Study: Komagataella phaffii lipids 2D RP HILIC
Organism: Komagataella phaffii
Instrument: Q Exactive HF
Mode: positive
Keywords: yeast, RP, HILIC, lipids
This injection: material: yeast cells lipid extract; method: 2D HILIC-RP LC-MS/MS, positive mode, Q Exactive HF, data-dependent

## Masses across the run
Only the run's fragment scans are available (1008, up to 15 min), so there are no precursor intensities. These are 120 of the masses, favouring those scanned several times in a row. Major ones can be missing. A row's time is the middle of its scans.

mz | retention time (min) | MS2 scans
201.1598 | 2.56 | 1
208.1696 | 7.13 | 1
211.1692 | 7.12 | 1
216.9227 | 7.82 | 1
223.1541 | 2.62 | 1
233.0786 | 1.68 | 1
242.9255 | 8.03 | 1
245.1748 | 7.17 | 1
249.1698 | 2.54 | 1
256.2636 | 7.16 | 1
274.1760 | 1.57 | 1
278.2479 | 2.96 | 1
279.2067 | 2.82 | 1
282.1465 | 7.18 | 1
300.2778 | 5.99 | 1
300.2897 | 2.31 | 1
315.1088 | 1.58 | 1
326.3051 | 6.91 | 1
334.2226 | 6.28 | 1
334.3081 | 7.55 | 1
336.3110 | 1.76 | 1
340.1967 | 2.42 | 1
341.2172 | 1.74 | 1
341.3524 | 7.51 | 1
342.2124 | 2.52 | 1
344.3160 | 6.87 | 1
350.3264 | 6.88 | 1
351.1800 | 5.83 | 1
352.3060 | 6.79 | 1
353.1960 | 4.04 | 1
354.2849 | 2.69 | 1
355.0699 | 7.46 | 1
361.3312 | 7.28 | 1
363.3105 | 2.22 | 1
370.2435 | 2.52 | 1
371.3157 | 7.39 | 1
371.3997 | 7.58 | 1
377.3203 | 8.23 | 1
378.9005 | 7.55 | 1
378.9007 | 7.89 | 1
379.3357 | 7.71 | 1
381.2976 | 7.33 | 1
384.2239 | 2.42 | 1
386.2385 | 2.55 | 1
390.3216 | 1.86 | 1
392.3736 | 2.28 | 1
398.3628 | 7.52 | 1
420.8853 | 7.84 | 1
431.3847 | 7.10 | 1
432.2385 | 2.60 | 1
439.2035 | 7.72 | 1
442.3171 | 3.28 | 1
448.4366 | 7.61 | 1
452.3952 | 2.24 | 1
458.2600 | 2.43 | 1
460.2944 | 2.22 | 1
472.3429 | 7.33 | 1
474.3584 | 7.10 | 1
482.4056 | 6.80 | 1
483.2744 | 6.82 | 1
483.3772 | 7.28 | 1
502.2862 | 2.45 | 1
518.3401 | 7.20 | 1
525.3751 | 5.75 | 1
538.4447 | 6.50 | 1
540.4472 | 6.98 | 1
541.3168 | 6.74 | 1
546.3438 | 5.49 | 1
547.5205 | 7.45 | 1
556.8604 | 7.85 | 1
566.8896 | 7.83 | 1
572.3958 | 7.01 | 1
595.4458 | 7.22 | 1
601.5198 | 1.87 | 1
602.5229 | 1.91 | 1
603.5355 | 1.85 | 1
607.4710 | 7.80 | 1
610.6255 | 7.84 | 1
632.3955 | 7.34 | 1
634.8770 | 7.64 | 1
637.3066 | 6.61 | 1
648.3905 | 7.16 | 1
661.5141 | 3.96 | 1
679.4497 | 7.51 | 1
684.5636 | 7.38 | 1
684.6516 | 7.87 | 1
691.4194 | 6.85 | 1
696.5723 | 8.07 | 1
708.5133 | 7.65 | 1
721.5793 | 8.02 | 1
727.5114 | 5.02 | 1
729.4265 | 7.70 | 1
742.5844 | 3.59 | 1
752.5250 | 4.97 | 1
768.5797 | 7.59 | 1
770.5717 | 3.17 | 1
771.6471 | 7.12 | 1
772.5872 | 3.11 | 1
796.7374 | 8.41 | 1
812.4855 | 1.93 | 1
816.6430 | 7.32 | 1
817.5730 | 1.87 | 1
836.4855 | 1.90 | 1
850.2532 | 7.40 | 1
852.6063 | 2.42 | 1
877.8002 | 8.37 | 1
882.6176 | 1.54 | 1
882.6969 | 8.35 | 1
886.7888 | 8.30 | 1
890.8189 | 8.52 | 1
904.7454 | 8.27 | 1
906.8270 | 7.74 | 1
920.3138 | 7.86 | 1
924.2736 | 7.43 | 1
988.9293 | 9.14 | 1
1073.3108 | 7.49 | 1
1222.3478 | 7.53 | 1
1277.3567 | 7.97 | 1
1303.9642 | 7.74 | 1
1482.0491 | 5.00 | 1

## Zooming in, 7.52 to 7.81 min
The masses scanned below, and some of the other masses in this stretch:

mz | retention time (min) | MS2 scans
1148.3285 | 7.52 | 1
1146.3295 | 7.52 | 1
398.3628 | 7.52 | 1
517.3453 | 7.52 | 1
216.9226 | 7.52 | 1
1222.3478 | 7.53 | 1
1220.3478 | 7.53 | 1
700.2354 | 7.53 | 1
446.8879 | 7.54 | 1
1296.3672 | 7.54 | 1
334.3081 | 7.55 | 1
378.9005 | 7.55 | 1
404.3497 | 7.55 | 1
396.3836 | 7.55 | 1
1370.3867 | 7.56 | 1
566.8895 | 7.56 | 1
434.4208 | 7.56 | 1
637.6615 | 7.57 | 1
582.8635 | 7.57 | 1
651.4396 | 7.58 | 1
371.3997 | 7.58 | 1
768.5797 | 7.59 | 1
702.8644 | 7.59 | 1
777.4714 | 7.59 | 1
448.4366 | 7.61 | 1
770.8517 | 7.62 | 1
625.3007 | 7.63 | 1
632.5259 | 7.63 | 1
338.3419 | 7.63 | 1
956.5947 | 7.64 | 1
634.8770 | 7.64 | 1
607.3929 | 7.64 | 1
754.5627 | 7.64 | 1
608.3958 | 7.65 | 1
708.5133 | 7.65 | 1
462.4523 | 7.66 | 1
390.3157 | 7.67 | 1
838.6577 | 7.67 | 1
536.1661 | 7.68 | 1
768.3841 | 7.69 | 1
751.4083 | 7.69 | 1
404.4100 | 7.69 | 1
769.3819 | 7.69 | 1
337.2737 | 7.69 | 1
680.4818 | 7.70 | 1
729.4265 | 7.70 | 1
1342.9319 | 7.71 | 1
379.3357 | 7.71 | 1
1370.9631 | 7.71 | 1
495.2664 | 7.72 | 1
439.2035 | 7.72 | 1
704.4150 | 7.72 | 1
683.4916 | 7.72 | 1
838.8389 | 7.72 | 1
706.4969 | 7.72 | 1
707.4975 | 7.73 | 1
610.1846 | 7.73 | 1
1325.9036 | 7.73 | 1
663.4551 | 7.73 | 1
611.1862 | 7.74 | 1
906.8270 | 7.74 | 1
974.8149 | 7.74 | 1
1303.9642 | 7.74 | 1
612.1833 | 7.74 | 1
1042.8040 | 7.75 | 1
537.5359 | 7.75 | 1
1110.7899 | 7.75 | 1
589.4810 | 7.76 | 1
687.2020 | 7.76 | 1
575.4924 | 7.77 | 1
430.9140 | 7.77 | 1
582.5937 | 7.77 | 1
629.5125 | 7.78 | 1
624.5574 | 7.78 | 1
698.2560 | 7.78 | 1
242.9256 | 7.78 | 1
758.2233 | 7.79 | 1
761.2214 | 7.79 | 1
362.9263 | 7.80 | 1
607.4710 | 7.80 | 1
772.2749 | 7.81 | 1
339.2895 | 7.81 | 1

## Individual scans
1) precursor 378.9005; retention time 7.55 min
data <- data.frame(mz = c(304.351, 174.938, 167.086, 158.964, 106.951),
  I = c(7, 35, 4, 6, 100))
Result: Reads as inorganic or metal-containing ion. Confidence 0.80.

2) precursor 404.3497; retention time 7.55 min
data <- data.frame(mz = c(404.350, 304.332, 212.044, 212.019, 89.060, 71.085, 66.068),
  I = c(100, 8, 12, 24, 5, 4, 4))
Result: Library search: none. Formula: undetermined. Fragments with one fitting formula: 89.060 C4H9O2+, 71.085 C5H11+.

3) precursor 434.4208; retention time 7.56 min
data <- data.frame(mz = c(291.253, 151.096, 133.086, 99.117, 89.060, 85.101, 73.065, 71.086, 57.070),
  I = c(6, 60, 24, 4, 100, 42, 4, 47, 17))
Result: Likely formula C25H52O4 ([M+NH4]+, ion C25H56NO4+). Confidence 0.99. Likely class: Organooxygen compounds.
Structure candidates for C25H52O4 [M+NH4]+, most likely first: 2-[2-(2-nonadecoxyethoxy)ethoxy]ethanol, CCCCCCCCCCCCCCCCCCCOCCOCCOCCO, p=19%; CCCCCCCCCCOCCOCCOCCOCCCCCCCCC (in silico), p=12%; not listed, p=69%
Peaks: 291.253 C16H35O4+; 151.096 C6H15O4+; 99.117 C7H15+; 85.101 C6H13+; 73.065 C4H9O+; 71.086 C5H11+; 57.070 C4H9+

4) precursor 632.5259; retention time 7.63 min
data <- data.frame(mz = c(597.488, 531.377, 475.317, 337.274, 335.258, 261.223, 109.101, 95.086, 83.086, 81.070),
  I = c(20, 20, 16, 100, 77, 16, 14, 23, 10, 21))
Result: diacylglycerol; DG 18:2_18:3; C39H66O5; [M+NH4]+.
Peaks: 597.488 C39H65O4+ (H2O + NH3 lost); 337.274 C21H37O3+; 335.258 C21H35O3+; 261.223 C18H29O+; 109.101 C8H13+; 95.086 C7H11+; 83.086 C6H11+; 81.070 C6H9+

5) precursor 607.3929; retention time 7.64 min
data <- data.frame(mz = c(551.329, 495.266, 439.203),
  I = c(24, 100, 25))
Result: Likely formula C38H55O4P ([M+H]+, ion C38H56O4P+). Confidence 0.88.
Structure candidates for C38H55O4P [M+H]+, most likely first: CC(C)(C)c1ccc(OP(=O)(Oc2ccc(C(C)(C)C)cc2C(C)(C)C)Oc2ccc(C(C)(C)C)cc2C(C)(C)C)cc1 (in silico), p=16%; (2-tert-butylphenyl) bis(2,4-ditert-butylphenyl) phosphate, CC(C)(C)c1ccc(OP(=O)(Oc2ccccc2C(C)(C)C)Oc2ccc(C(C)(C)C)cc2C(C)(C)C)c(C(C)(C)C)c1, p=4%; not listed, p=80%
Peaks: 551.329 C34H48O4P+ (C4H8 lost); 495.266 C30H40O4P+; 439.203 C26H32O4P+

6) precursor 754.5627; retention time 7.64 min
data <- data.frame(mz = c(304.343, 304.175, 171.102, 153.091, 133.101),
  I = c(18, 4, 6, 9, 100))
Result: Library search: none. Tentative formulas, best first: C46H76NO7+ 0.55. Top candidate: [M+H]+ of C46H75NO7. Assuming C46H76NO7+: assigned ions: 304.175 C14H26NO6+, 171.102 C9H15O3+, 153.091 C9H13O2+, 133.101 C10H13+.

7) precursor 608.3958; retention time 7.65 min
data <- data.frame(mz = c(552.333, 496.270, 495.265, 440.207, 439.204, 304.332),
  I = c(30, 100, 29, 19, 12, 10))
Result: Tentative composition C38H56O4P+. What was isolated is the M+1 isotope of that ion.

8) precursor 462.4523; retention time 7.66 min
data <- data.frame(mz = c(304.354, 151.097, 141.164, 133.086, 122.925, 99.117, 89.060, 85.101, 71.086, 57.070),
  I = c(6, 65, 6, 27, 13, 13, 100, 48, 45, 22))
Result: Likely formula C27H56O4 ([M+NH4]+, ion C27H60NO4+). Confidence 0.95.
Peaks: 151.097 C6H15O4+; 141.164 C10H21+; 99.117 C7H15+; 85.101 C6H13+; 71.086 C5H11+; 57.070 C4H9+

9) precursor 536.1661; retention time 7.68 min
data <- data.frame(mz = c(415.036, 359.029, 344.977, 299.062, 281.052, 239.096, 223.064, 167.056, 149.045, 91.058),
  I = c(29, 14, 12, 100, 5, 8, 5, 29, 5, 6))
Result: Reads as siloxane background ion. Confidence 0.95.

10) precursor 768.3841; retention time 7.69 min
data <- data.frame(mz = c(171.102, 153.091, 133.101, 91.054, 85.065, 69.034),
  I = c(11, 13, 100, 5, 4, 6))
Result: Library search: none. Formula: undetermined. Fragments with one fitting formula: 133.101 C10H13+, 69.034 C4H5O+.

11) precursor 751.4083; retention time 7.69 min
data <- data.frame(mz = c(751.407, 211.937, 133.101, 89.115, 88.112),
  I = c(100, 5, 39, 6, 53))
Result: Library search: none. Formula: undetermined. Fragments with one fitting formula: 133.101 C10H13+, 88.112 C5H14N+.

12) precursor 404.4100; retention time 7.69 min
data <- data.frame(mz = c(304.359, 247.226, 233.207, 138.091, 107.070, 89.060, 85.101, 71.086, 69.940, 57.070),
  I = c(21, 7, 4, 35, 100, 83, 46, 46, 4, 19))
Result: [M+NH4]+ of C24H50O3; a weak lead is 2-(2-icosoxyethoxy)ethanol, CCCCCCCCCCCCCCCCCCCCOCCOCCO or something close to it. Confidence 0.67.
Peaks: 247.226 C14H31O3+; 107.070 C4H11O3+; 85.101 C6H13+; 71.086 C5H11+; 57.070 C4H9+

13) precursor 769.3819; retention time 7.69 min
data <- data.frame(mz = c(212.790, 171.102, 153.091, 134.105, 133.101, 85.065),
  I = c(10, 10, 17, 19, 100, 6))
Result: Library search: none. Formula: undetermined. Fragments with one fitting formula: 171.102 C9H15O3+, 133.101 C10H13+, 85.065 C5H9O+.

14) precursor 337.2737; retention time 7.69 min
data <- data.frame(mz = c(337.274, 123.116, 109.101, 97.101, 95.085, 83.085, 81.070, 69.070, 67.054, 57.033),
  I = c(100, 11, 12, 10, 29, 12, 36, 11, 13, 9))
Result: Ion formula C21H37O3+; adduct and structure open. May be an in-source fragment. Confidence 1.00.
Peaks: 337.274 C21H37O3+ (precursor); 123.116 C9H15+; 109.101 C8H13+; 97.101 C7H13+; 95.085 C7H11+; 83.085 C6H11+; 81.070 C6H9+; 69.070 C5H9+; 67.054 C5H7+; 57.033 C3H5O+

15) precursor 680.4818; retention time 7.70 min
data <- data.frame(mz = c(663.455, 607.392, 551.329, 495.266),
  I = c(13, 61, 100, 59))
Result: Tentatively Tris(2,4-di-tert-butylphenyl)phosphate, CC(C)(C)c1ccc(OP(=O)(Oc2ccc(C(C)(C)C)cc2C(C)(C)C)Oc2ccc(C(C)(C)C)cc2C(C)(C)C)c(C(C)(C)C)c1 (C42H63O4P, [M+NH4]+). Confidence 0.70.
Structure candidates for C42H63O4P [M+NH4]+, most likely first: Tris(2,4-di-tert-butylphenyl)phosphate, CC(C)(C)c1ccc(OP(=O)(Oc2ccc(C(C)(C)C)cc2C(C)(C)C)Oc2ccc(C(C)(C)C)cc2C(C)(C)C)c(C(C)(C)C)c1, p=70%; tris(3,5-ditert-butylphenyl) phosphate, CC(C)(C)c1cc(OP(=O)(Oc2cc(C(C)(C)C)cc(C(C)(C)C)c2)Oc2cc(C(C)(C)C)cc(C(C)(C)C)c2)cc(C(C)(C)C)c1, p=4%; not listed, p=26%
Peaks: 663.455 C42H64O4P+ (NH3 lost); 607.392 C38H56O4P+ (C4H11N lost); 551.329 C34H48O4P+; 495.266 C30H40O4P+

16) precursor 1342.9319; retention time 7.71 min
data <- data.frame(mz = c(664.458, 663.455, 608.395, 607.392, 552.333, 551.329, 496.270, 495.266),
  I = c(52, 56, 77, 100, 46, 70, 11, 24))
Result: Elutes with scan 15, and together they fit one molecule, C42H63O4P, as [M+NH4]+ there and [2M+NH4]+ here. The ion is then C84H130NO8P2+.

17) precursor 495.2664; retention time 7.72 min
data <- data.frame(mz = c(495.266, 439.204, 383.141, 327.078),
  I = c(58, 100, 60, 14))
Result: Tentatively tris(4-tert-butylphenyl) phosphate, CC(C)(C)c1ccc(OP(=O)(Oc2ccc(C(C)(C)C)cc2)Oc2ccc(C(C)(C)C)cc2)cc1 (C30H39O4P, [M+H]+). Confidence 0.53. Likely class: Organic phosphoric acids and derivatives.
Structure candidates for C30H39O4P [M+H]+, most likely first: tris(4-tert-butylphenyl) phosphate, CC(C)(C)c1ccc(OP(=O)(Oc2ccc(C(C)(C)C)cc2)Oc2ccc(C(C)(C)C)cc2)cc1, p=53%; Tris(tert-butylphenyl) phosphate, CC(C)(C)c1ccccc1OP(=O)(Oc1ccccc1C(C)(C)C)Oc1ccccc1C(C)(C)C, p=9%; tris[4-(2-methylpropyl)phenyl] phosphate, CC(C)Cc1ccc(OP(=O)(Oc2ccc(CC(C)C)cc2)Oc2ccc(CC(C)C)cc2)cc1, p=6%; not listed, p=32%
Peaks: 495.266 C30H40O4P+ (precursor); 439.204 C26H32O4P+ (C4H8 lost); 383.141 C22H24O4P+; 327.078 C18H16O4P+

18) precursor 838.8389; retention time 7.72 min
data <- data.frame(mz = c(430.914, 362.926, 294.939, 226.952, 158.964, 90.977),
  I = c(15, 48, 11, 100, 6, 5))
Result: Reads as salt cluster ion. Confidence 0.89.

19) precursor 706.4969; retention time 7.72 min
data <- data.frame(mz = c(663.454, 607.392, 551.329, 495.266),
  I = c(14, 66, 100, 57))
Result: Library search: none. Tentative formulas, best first: C44H69NO4P+ 0.12.

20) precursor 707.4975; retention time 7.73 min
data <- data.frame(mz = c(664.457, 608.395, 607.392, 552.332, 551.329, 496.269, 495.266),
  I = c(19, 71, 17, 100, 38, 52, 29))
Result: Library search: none. Tentative formulas, best first: C36H72N2O9P+ 0.09.

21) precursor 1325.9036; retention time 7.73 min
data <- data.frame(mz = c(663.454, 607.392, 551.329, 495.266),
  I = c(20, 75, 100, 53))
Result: Elutes with scan 15, and together they fit one molecule, C42H63O4P, as [M+NH4]+ there and [2M+H]+ here. That would make the ion C84H127O8P2+.

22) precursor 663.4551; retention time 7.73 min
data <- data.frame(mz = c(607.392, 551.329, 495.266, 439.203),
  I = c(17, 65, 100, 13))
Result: [M+H]+ of C42H63O4P; probably Tris(2,4-di-tert-butylphenyl)phosphate, CC(C)(C)c1ccc(OP(=O)(Oc2ccc(C(C)(C)C)cc2C(C)(C)C)Oc2ccc(C(C)(C)C)cc2C(C)(C)C)c(C(C)(C)C)c1 or a near isomer. Confidence 0.75.
Structure candidates for C42H63O4P [M+H]+, most likely first: Tris(2,4-di-tert-butylphenyl)phosphate, CC(C)(C)c1ccc(OP(=O)(Oc2ccc(C(C)(C)C)cc2C(C)(C)C)Oc2ccc(C(C)(C)C)cc2C(C)(C)C)c(C(C)(C)C)c1, p=40%; tris(3,5-ditert-butylphenyl) phosphate, CC(C)(C)c1cc(OP(=O)(Oc2cc(C(C)(C)C)cc(C(C)(C)C)c2)Oc2cc(C(C)(C)C)cc(C(C)(C)C)c2)cc(C(C)(C)C)c1, p=4%; not listed, p=56%
Peaks: 607.392 C38H56O4P+ (C4H8 lost); 551.329 C34H48O4P+; 495.266 C30H40O4P+; 439.203 C26H32O4P+

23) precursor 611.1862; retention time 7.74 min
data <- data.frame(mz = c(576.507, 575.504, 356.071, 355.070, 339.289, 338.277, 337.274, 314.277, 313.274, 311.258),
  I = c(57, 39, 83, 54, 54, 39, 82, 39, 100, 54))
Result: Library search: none. Formula: undetermined.

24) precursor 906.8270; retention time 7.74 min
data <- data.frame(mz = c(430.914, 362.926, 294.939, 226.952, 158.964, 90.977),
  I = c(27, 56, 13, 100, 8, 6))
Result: Reads as salt cluster ion. Confidence 0.90.

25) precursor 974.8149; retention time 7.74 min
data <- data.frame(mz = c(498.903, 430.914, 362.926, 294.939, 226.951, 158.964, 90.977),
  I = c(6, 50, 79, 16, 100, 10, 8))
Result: Reads as salt cluster ion. This scan alone may not settle the call. Confidence 0.86.

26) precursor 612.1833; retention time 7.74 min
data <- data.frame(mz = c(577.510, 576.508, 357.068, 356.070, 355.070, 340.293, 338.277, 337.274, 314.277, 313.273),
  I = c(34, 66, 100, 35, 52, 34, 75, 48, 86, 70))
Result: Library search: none. Formula: undetermined.

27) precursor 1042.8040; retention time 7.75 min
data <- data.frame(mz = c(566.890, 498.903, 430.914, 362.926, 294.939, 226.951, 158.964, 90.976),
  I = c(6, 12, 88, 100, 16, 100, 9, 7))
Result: Reads as salt cluster ion. Confidence 0.95.

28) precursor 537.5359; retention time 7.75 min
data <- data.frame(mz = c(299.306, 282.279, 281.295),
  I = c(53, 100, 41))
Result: [M+H]+ of C34H68N2O2; probably N-[2-(hexadecanoylamino)ethyl]hexadecanamide, CCCCCCCCCCCCCCCC(=O)NCCNC(=O)CCCCCCCCCCCCCCC or a near isomer. Confidence 0.73.
Peaks: 299.306 C18H39N2O+; 282.279 C18H36NO+; 281.295 C18H37N2+

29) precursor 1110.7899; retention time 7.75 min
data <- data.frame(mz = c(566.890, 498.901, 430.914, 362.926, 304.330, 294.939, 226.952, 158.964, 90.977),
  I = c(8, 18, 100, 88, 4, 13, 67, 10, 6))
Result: Reads as salt cluster ion. Confidence 0.90.

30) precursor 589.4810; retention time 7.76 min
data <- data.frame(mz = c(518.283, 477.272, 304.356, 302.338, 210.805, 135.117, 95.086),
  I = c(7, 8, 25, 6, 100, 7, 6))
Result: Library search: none. Formula: undetermined. Fragments with one fitting formula: 135.117 C10H15+, 95.086 C7H11+.

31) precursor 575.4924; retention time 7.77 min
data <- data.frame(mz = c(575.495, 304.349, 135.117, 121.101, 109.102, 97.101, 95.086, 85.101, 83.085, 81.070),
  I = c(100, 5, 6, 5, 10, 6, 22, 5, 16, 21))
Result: Elutes with scan 28, and the two masses fit one molecule, C34H68N2O2, as [M+H]+ there and [M+K]+ here. Going by this scan only: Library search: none. Tentative formulas, best first: C39H63N2O+ 0.10. Fragments with one fitting formula: 135.117 C10H15+, 121.101 C9H13+, 109.102 C8H13+, 97.101 C7H13+, 95.086 C7H11+, 85.101 C6H13+, 83.085 C6H11+, 81.070 C6H9+.

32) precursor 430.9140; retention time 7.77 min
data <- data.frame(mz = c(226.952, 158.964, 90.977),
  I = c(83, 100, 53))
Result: Reads as salt cluster ion. Confidence 0.80.

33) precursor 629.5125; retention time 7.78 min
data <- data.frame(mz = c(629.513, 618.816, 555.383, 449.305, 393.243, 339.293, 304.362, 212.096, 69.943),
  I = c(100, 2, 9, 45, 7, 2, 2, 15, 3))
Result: Ion formula C38H70NaO5+; adduct and structure open. This ion alone may not settle the call.

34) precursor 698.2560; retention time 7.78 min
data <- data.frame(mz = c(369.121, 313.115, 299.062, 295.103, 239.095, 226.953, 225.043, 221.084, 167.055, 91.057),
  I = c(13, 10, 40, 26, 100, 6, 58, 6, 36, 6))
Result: Reads as siloxane background ion. Confidence 0.95.

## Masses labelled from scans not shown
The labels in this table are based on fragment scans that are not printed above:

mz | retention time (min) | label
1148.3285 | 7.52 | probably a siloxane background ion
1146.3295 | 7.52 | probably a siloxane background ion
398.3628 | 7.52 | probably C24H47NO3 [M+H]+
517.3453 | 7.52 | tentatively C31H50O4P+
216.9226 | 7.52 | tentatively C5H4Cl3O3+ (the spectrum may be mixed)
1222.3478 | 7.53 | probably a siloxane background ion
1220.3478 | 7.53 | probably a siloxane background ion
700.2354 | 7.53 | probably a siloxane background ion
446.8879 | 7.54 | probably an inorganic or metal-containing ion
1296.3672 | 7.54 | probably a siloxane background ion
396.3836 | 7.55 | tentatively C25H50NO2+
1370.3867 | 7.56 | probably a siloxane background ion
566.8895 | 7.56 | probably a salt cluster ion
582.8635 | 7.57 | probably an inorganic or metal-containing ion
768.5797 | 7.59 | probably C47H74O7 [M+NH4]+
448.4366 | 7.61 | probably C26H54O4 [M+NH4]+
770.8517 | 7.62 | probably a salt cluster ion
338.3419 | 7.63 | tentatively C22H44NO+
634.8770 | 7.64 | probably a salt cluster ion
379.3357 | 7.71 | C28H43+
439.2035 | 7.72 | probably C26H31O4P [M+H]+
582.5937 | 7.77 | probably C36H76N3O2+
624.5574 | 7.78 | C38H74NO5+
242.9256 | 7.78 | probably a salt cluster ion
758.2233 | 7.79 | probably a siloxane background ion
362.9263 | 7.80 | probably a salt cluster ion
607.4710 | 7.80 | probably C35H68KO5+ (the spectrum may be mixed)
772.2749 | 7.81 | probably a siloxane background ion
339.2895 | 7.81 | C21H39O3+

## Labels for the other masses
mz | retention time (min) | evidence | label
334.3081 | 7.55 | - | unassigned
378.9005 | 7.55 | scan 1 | probably an inorganic or metal-containing ion
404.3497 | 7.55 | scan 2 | unassigned
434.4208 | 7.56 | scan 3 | probably C25H52O4 [M+NH4]+
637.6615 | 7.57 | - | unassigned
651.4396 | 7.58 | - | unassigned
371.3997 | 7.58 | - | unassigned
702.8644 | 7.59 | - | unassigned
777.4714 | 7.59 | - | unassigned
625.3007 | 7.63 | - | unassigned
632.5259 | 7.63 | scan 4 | DG 18:2_18:3, C39H66O5 [M+NH4]+
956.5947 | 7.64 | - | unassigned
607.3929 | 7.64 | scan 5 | probably C38H55O4P [M+H]+
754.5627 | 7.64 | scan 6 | unassigned
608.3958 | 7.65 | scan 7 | perhaps an isotope peak of C38H56O4P+
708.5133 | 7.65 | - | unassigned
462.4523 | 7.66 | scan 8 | probably C27H56O4 [M+NH4]+
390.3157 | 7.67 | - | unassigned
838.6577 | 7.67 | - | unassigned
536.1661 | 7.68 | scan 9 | probably a siloxane background ion
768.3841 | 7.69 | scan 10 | unassigned
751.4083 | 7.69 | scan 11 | unassigned
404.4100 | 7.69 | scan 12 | tentatively 2-(2-icosoxyethoxy)ethanol or an isomer, C24H50O3 [M+NH4]+, usually a lab contaminant
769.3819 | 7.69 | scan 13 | unassigned
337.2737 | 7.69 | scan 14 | C21H37O3+
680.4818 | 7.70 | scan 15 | tentatively Tris(2,4-di-tert-butylphenyl)phosphate, C42H63O4P [M+NH4]+, usually a lab contaminant
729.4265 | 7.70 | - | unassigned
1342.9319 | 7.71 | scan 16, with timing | probably [2M+NH4]+ of the molecule that gives 680.4818 (tentatively Tris(2,4-di-tert-butylphenyl)phosphate), usually a lab contaminant
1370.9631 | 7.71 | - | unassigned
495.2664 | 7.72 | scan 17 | tentatively tris(4-tert-butylphenyl) phosphate, C30H39O4P [M+H]+, usually a lab contaminant
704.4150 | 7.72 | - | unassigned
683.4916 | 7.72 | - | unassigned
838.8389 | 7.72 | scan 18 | probably a salt cluster ion
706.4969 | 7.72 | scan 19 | unassigned
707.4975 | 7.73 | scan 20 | unassigned
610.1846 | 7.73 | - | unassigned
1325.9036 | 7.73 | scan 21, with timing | probably [2M+H]+ of the molecule that gives 680.4818 (tentatively Tris(2,4-di-tert-butylphenyl)phosphate), usually a lab contaminant
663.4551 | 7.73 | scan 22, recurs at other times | likely Tris(2,4-di-tert-butylphenyl)phosphate or an isomer, C42H63O4P [M+H]+, usually a lab contaminant (perhaps background, or a peak's tail)
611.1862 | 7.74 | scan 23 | unassigned
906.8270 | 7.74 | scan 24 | probably a salt cluster ion
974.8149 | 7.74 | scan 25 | probably a salt cluster ion
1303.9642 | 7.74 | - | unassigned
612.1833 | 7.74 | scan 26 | unassigned
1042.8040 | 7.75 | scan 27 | probably a salt cluster ion
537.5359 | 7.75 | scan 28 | likely N-[2-(hexadecanoylamino)ethyl]hexadecanamide or an isomer, C34H68N2O2 [M+H]+, usually a lab contaminant
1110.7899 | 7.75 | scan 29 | probably a salt cluster ion
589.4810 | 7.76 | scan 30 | unassigned
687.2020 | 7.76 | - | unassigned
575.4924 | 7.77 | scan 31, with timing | probably [M+K]+ of the molecule that gives 537.5359 (likely N-[2-(hexadecanoylamino)ethyl]hexadecanamide or an isomer), usually a lab contaminant
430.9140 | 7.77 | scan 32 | probably a salt cluster ion
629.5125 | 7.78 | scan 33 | probably C38H70NaO5+
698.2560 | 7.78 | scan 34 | probably a siloxane background ion
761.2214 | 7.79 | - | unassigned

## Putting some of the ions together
- At 7.70 min, 3 masses probably come from one molecule, tentatively Tris(2,4-di-tert-butylphenyl)phosphate (C42H63O4P), usually a lab contaminant: 680.4818 [M+NH4]+, 1325.9036 [2M+H]+ and 1342.9319 [2M+NH4]+.
- At 7.75 min, 2 masses probably come from one molecule, likely N-[2-(hexadecanoylamino)ethyl]hexadecanamide or an isomer (C34H68N2O2), usually a lab contaminant: 537.5359 [M+H]+ and 575.4924 [M+K]+.